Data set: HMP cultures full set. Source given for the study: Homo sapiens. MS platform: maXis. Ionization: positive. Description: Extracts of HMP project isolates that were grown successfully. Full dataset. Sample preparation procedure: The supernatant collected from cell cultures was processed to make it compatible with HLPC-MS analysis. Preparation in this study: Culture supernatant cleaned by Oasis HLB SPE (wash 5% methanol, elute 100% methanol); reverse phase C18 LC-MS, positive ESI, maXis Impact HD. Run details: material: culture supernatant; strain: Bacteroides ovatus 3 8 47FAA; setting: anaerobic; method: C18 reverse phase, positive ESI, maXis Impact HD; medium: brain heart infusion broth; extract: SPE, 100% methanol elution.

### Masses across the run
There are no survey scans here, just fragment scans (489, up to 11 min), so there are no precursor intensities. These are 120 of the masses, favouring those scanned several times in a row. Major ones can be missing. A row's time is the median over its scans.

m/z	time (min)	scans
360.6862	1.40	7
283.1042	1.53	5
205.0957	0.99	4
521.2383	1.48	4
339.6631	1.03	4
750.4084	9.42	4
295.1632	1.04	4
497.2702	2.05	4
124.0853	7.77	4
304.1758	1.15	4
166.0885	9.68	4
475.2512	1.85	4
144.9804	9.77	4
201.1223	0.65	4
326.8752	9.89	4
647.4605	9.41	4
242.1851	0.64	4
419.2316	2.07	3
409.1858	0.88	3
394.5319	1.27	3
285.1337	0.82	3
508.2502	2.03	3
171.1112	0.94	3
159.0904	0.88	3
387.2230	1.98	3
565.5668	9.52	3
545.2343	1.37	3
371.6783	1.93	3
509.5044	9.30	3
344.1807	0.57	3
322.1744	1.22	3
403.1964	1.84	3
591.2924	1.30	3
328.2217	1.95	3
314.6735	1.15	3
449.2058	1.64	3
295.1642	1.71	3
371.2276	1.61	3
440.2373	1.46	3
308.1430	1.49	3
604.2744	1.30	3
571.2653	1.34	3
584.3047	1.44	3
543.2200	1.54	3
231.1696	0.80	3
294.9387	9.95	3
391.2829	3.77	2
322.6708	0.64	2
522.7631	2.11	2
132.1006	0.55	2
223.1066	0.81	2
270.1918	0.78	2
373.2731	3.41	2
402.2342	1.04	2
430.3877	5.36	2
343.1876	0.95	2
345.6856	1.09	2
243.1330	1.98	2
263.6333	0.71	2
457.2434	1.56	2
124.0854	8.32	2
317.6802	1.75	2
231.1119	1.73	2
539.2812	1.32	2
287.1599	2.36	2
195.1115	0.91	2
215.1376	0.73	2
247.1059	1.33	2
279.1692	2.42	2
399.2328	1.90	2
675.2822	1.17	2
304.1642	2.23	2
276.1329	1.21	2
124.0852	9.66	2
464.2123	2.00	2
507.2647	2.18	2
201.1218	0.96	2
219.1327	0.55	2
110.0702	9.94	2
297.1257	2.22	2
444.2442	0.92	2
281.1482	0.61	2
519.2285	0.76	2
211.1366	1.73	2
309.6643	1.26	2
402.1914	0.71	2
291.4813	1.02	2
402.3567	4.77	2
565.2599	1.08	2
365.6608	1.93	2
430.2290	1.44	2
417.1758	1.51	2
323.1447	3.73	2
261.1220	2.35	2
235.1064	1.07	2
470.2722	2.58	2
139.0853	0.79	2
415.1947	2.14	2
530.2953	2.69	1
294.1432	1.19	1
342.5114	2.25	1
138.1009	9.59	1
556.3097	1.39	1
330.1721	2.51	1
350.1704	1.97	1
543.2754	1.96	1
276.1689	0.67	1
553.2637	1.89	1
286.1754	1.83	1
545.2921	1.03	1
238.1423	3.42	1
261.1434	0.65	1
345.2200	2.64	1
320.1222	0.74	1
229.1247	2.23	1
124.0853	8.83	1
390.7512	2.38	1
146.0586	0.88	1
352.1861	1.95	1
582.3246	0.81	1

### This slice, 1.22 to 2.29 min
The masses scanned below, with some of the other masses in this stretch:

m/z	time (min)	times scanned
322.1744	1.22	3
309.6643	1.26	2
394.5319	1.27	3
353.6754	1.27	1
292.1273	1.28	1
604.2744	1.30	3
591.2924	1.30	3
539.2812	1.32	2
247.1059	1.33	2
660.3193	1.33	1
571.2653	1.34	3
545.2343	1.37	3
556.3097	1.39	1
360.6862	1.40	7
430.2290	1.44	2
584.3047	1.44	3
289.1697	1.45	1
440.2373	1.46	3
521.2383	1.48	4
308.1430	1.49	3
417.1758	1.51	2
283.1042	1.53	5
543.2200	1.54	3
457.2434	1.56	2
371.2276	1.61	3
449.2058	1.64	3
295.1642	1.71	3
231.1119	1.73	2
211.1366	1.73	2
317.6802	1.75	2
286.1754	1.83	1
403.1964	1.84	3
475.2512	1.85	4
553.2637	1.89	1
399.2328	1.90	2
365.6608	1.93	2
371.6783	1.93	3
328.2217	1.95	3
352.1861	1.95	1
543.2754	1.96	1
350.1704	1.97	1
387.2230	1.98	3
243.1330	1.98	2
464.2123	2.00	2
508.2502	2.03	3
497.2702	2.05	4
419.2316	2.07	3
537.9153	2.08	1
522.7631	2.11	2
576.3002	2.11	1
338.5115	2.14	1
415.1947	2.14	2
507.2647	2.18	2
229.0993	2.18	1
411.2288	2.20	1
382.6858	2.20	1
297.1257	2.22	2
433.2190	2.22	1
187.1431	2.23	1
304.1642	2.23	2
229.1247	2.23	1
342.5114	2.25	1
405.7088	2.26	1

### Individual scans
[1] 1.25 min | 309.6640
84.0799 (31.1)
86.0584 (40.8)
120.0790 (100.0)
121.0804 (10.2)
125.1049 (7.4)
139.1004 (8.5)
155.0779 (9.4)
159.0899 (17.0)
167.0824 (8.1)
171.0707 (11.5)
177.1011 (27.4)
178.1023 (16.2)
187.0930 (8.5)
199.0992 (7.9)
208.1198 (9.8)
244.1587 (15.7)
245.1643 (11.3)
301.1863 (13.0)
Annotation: Low-mass fragments fit 84.0799 C5H10N+.

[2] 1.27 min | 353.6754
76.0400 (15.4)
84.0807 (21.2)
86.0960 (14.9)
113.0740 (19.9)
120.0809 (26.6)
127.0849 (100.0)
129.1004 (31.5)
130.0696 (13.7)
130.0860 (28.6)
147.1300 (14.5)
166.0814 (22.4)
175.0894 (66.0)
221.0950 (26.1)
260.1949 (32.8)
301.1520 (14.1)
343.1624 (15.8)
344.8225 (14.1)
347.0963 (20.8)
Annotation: Low-mass fragments fit 86.0960 C5H12N+, 84.0807 C5H10N+, 76.0400 C2H6NO2+.

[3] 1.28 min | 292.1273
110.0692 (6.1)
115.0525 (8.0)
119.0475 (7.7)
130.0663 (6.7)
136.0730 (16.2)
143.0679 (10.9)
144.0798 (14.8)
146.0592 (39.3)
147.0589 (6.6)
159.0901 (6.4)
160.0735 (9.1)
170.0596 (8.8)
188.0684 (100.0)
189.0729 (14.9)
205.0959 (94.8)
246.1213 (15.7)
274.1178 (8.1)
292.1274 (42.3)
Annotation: The ion is C14H18N3O4+. Class: Carboxylic acids and derivatives.
Fragment ions:
m/z 144.0798 C10H10N+
m/z 146.0592 C9H8NO+
m/z 159.0901 C10H11N2+
m/z 170.0596 C11H8NO+
m/z 205.0959 C11H13N2O2+
m/z 246.1213 C13H16N3O2+
m/z 274.1178 C14H16N3O3+
m/z 292.1274 C14H18N3O4+ precursor

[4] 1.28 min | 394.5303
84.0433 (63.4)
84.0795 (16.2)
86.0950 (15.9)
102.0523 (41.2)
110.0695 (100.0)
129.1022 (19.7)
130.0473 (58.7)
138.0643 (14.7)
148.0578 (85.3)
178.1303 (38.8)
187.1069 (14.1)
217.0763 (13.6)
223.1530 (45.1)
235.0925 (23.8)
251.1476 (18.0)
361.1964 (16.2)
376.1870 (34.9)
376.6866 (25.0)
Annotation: Low-mass fragments fit 86.0950 C5H12N+, 84.0795 C5H10N+.

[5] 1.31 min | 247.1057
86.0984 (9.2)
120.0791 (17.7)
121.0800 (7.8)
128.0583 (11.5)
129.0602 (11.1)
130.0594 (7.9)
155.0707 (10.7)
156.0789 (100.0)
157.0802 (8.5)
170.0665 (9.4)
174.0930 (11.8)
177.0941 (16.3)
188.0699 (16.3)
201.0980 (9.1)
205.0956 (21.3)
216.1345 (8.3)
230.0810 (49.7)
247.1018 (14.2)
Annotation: Likely formula C13H14N2O3 ([M+H]+, ion C13H15N2O3+). This scan alone may not settle the call.
Ranked candidates for C13H14N2O3 [M+H]+:
0.09 N-Acetyltryptophan, CC(=O)NC(Cc1c[nH]c2ccccc12)C(=O)O
0.06 NC1CCc2cccc3c2N(C1=O)C(C(=O)O)C3
0.85 something else
Fragment ions:
m/z 155.0707 C8H11O3+
m/z 188.0699 C11H10NO2+
m/z 205.0956 C11H13N2O2+
m/z 230.0810 C13H12NO3+

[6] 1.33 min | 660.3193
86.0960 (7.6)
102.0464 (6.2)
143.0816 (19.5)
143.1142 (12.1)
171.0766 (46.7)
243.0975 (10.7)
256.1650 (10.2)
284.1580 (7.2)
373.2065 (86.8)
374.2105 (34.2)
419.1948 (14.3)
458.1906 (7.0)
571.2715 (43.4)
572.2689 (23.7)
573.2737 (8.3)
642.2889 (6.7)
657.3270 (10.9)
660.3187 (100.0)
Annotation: Likely formula C27H45N7O12 ([M+H]+, ion C27H46N7O12+).
Fragment ions:
m/z 86.0960 C5H12N+
m/z 143.0816 C6H11N2O2+
m/z 171.0766 C7H11N2O3+
m/z 256.1650 C12H22N3O3+
m/z 571.2715 C24H39N6O10+
m/z 572.2689 C23H38N7O10+
m/z 660.3187 C27H46N7O12+ precursor

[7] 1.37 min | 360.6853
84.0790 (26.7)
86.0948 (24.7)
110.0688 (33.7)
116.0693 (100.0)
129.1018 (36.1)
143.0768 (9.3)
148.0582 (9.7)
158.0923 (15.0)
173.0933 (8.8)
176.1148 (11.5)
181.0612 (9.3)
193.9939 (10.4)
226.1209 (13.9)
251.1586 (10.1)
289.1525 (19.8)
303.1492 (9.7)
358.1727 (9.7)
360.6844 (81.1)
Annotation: Low-mass fragments fit 116.0693 C5H10NO2+.

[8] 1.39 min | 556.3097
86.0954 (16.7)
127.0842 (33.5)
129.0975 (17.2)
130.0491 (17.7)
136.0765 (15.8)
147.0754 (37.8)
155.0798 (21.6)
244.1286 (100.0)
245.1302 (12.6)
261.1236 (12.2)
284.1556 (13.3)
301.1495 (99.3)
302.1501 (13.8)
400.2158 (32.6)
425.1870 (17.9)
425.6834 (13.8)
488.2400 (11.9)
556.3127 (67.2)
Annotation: Low-mass fragments fit 147.0754 C5H11N2O3+, 136.0765 C8H10NO+, 130.0491 C5H8NO3+, 86.0954 C5H12N+.

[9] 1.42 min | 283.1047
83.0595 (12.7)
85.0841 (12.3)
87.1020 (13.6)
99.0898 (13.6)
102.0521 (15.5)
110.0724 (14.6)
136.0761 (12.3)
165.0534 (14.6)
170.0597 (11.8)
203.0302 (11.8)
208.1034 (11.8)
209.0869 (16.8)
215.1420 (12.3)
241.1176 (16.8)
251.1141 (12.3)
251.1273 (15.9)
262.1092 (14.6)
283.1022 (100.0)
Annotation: Ion formula probably C14H16N2NaO3+. Another ion of the same compound would help confirm this.

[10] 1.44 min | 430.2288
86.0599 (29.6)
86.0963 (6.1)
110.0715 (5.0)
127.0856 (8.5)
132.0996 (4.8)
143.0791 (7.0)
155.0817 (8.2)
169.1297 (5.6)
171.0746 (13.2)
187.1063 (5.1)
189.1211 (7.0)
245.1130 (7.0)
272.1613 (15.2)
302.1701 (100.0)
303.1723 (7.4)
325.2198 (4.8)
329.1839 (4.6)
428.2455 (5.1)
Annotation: Likely formula C18H31N5O7 ([M+H]+, ion C18H32N5O7+). Class: Carboxylic acids and derivatives. This scan alone may not settle the call.
Ranked candidates for C18H31N5O7 [M+H]+:
0.08 CC(C)CC(NC(=O)CN)C(=O)N1CC(O)CC1C(=O)NCC(=O)NC(C)C(=O)O (in silico)
0.03 CCC(C)C(NC(=O)CN)C(=O)N1CC(O)CC1C(=O)NCC(=O)NC(C)C(=O)O (in silico)
0.89 something else
Fragment ions:
m/z 86.0599 C4H8NO+
m/z 86.0963 C5H12N+
m/z 110.0715 C5H8N3+
m/z 127.0856 C6H11N2O+
m/z 155.0817 C7H11N2O2+
m/z 171.0746 C5H9N5O2+•
m/z 187.1063 C8H15N2O3+
m/z 245.1130 C10H17N2O5+
m/z 302.1701 C13H24N3O5+

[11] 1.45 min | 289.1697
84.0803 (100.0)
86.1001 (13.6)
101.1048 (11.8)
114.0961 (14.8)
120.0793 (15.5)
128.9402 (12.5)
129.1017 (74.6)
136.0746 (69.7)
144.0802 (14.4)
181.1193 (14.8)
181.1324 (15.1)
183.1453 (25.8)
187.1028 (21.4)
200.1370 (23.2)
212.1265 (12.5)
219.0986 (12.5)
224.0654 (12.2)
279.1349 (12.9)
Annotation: Low-mass fragments fit 144.0802 C10H10N+, 84.0803 C5H10N+.

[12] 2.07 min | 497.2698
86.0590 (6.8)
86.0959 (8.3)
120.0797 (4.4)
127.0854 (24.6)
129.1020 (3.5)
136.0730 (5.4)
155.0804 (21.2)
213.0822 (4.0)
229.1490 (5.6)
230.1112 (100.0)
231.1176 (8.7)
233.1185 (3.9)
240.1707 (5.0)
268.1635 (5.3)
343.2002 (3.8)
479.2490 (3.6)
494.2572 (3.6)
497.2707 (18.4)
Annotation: [M+H]+ of C22H36N6O7; a weak lead is CCC(C)C(NC(=O)C1CCCN1C(=O)CN)C(=O)N1CCCC1C(=O)NC(CC(N)=O)C(=O)O or something close to it. Class: Polypeptides.
Fragment ions:
m/z 86.0590 C4H8NO+
m/z 86.0959 C5H12N+
m/z 127.0854 C6H11N2O+
m/z 155.0804 C7H11N2O2+
m/z 213.0822 C4H13N4O6+
m/z 240.1707 C12H22N3O2+
m/z 497.2707 C22H37N6O7+ precursor

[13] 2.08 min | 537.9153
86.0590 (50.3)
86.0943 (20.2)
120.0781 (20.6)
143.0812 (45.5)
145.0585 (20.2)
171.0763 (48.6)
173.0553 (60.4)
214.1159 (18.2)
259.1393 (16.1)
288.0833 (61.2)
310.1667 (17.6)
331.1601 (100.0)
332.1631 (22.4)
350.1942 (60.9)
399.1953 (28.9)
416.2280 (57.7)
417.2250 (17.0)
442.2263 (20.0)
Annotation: Low-mass fragments fit 86.0590 C4H8NO+.

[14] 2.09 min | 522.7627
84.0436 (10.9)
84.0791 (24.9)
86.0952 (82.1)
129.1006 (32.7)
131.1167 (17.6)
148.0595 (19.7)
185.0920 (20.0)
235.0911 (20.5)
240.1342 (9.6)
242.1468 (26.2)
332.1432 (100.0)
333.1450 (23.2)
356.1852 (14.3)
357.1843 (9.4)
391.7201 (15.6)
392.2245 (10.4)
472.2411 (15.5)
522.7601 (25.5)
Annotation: Low-mass fragments fit 86.0952 C5H12N+.

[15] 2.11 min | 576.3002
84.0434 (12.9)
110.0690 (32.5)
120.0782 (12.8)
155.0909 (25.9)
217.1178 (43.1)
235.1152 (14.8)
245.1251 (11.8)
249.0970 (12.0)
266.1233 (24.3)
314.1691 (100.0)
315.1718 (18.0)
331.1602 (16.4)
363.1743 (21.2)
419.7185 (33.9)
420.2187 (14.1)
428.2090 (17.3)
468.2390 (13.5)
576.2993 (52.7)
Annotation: Ion formula probably C28H42N5O8+. This scan alone may not settle the call.
Fragment ions:
m/z 84.0434 C4H6NO+
m/z 217.1178 C9H17N2O4+
m/z 314.1691 C14H24N3O5+
m/z 331.1602 C13H23N4O6+
m/z 363.1743 C15H27N2O8+
m/z 420.2187 C26H30NO4+
m/z 428.2090 C25H26N5O2+
m/z 576.2993 C28H42N5O8+ precursor

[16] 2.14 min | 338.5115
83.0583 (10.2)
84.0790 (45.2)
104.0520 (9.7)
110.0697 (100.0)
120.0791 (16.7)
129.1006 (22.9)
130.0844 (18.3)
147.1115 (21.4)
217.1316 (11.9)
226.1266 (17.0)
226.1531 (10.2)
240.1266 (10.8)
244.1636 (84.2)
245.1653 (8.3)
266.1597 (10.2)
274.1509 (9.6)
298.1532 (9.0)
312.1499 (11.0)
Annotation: Not annotated.

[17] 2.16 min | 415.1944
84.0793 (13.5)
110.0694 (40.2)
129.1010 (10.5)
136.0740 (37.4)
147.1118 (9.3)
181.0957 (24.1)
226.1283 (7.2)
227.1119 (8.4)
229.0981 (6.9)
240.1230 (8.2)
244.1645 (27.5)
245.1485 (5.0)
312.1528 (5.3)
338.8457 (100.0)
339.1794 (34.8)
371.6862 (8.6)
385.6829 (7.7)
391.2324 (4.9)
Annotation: Ion formula probably C21H27N4O5+. This scan alone may not settle the call.
Fragment ions:
m/z 84.0793 C5H10N+
m/z 129.1010 C6H13N2O+
m/z 147.1118 C6H15N2O2+
m/z 181.0957 C9H13N2O2+
m/z 227.1119 C9H15N4O3+
m/z 229.0981 C13H13N2O2+
m/z 240.1230 C12H18NO4+
m/z 244.1645 C11H22N3O3+
m/z 245.1485 C11H21N2O4+
m/z 312.1528 C14H22N3O5+
m/z 339.1794 C19H23N4O2+

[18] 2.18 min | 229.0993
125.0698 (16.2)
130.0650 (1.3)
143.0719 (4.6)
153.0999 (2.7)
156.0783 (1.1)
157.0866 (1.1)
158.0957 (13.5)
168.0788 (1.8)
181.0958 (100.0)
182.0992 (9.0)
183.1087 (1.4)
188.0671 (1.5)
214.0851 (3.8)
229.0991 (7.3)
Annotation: [M+H]+ of C10H16N2O2S; a weak lead is cyclo(methionylpropyl), CSCCC1NC(=O)C2CCCN2C1=O or something close to it. Class: Carboxylic acids and derivatives.
Fragment ions:
m/z 125.0698 C6H9N2O+
m/z 181.0958 C9H13N2O2+
m/z 229.0991 C10H17N2O2S+ precursor

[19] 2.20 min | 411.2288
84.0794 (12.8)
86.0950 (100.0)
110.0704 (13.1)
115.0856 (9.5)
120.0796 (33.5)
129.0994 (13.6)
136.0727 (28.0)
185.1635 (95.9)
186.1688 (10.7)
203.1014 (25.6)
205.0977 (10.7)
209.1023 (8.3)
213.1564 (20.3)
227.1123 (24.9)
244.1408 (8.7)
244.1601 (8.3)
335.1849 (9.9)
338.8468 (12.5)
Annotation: Low-mass fragments fit 115.0856 C5H11N2O+, 86.0950 C5H12N+, 84.0794 C5H10N+.

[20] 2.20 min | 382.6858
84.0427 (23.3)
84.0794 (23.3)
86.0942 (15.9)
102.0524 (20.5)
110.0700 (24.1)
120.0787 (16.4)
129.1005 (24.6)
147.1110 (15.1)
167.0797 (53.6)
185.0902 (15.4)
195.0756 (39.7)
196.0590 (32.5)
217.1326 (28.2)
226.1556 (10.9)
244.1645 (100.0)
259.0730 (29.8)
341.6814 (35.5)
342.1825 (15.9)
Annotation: Low-mass fragments fit 84.0794 C5H10N+.

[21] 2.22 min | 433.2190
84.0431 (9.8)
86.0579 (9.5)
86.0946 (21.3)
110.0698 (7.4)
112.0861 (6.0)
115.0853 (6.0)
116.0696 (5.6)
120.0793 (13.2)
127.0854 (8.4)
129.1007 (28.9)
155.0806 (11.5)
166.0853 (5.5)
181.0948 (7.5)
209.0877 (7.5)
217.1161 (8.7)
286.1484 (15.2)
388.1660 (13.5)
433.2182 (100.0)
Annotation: Ion formula probably C20H29N6O5+.
Fragment ions:
m/z 110.0698 C5H8N3+
m/z 112.0861 C5H10N3+
m/z 115.0853 C5H11N2O+
m/z 116.0696 C5H10NO2+
m/z 127.0854 C6H11N2O+
m/z 155.0806 C7H11N2O2+
m/z 166.0853 C9H12NO2+
m/z 209.0877 C5H13N4O5+
m/z 286.1484 C11H20N5O4+
m/z 433.2182 C20H29N6O5+ precursor

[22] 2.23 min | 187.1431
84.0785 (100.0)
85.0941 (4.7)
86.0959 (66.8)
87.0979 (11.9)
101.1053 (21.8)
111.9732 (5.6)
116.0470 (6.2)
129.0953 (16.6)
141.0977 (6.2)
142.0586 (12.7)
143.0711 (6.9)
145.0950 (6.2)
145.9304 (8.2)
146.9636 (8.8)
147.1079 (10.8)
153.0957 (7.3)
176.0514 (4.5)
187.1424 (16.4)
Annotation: The ion is C9H19N2O2+. This scan alone may not settle the call. Some main peaks are unassigned, so the spectrum may be mixed.

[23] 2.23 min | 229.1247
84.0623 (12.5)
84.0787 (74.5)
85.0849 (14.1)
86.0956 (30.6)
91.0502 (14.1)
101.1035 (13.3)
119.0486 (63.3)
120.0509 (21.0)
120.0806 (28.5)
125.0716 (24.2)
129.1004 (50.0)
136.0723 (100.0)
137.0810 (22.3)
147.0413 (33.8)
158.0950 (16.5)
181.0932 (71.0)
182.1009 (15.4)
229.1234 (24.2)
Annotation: Not annotated.

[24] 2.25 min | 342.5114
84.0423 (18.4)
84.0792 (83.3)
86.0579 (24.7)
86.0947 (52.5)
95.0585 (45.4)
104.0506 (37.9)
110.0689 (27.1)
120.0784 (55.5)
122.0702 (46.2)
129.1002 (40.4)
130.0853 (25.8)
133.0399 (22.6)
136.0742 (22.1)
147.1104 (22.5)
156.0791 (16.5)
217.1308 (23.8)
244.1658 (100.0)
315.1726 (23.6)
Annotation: Not annotated.

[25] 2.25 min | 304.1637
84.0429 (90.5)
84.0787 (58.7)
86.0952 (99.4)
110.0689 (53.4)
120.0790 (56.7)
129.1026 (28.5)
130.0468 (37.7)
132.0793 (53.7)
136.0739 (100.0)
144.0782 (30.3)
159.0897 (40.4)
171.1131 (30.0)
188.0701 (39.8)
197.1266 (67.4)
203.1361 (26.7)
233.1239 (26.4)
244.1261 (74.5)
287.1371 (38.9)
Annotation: Ion formula probably C16H22N3O3+.
Fragment ions:
m/z 84.0429 C4H6NO+
m/z 86.0952 C5H12N+
m/z 129.1026 C6H13N2O+
m/z 132.0793 C9H10N+
m/z 171.1131 C8H15N2O2+
m/z 188.0701 C11H10NO2+
m/z 197.1266 C10H17N2O2+
m/z 287.1371 C16H19N2O3+

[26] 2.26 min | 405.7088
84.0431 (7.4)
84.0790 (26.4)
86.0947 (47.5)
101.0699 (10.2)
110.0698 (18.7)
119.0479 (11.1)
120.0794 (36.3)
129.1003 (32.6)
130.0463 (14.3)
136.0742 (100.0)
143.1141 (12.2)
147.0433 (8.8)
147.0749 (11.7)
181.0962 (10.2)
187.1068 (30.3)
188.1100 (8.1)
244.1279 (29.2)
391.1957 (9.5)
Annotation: Low-mass fragments fit 147.0749 C5H11N2O3+, 101.0699 C4H9N2O+.

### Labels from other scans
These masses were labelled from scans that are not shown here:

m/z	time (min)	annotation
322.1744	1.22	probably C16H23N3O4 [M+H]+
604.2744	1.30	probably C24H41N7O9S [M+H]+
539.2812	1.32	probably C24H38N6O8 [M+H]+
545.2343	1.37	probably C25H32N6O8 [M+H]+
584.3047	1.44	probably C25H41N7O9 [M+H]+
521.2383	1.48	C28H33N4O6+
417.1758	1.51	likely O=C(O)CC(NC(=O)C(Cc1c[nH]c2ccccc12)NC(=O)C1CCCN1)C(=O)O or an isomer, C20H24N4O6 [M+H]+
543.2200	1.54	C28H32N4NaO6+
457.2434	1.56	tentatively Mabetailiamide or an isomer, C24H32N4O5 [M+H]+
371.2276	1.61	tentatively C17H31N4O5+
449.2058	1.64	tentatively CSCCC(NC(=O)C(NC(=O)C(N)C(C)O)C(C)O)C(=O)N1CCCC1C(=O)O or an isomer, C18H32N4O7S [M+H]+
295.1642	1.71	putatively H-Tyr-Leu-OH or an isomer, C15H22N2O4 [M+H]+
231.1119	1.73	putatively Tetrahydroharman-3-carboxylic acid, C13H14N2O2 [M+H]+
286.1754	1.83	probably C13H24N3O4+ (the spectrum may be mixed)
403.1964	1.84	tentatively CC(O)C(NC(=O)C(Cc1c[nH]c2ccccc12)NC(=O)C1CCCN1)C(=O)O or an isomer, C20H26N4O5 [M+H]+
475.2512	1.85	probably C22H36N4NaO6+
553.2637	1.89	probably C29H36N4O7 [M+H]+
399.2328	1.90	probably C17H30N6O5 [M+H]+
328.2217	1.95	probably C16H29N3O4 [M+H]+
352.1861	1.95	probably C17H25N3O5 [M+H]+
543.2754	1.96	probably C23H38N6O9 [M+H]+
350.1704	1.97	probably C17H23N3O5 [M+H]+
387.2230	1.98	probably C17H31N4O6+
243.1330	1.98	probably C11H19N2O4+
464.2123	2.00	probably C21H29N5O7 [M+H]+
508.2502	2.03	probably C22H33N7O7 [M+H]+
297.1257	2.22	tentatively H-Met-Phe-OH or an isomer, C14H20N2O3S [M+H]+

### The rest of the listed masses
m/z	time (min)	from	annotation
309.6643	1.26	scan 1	no label
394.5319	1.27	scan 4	no label
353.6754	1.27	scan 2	no label
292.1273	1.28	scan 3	C14H18N3O4+
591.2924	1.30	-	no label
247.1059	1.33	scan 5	probably C13H14N2O3 [M+H]+
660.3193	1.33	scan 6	probably C27H45N7O12 [M+H]+
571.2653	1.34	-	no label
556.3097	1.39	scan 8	no label
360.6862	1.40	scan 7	no label
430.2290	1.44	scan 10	probably C18H31N5O7 [M+H]+
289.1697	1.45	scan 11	no label
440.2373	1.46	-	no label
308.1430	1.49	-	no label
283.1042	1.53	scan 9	tentatively C14H16N2NaO3+
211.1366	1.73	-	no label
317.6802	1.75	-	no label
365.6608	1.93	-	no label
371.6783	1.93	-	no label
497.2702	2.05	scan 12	tentatively CCC(C)C(NC(=O)C1CCCN1C(=O)CN)C(=O)N1CCCC1C(=O)NC(CC(N)=O)C(=O)O or an isomer, C22H36N6O7 [M+H]+
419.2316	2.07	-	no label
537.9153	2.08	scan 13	no label
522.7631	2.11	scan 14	no label
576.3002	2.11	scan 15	tentatively C28H42N5O8+
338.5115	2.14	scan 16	no label
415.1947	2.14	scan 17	tentatively C21H27N4O5+
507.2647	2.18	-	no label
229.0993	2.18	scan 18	tentatively cyclo(methionylpropyl) or an isomer, C10H16N2O2S [M+H]+
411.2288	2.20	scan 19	no label
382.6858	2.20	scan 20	no label
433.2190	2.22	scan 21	tentatively C20H29N6O5+
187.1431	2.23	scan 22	probably C9H19N2O2+ (the spectrum may be mixed)
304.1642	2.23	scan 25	tentatively C16H22N3O3+
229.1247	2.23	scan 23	no label
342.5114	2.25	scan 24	no label
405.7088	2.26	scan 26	no label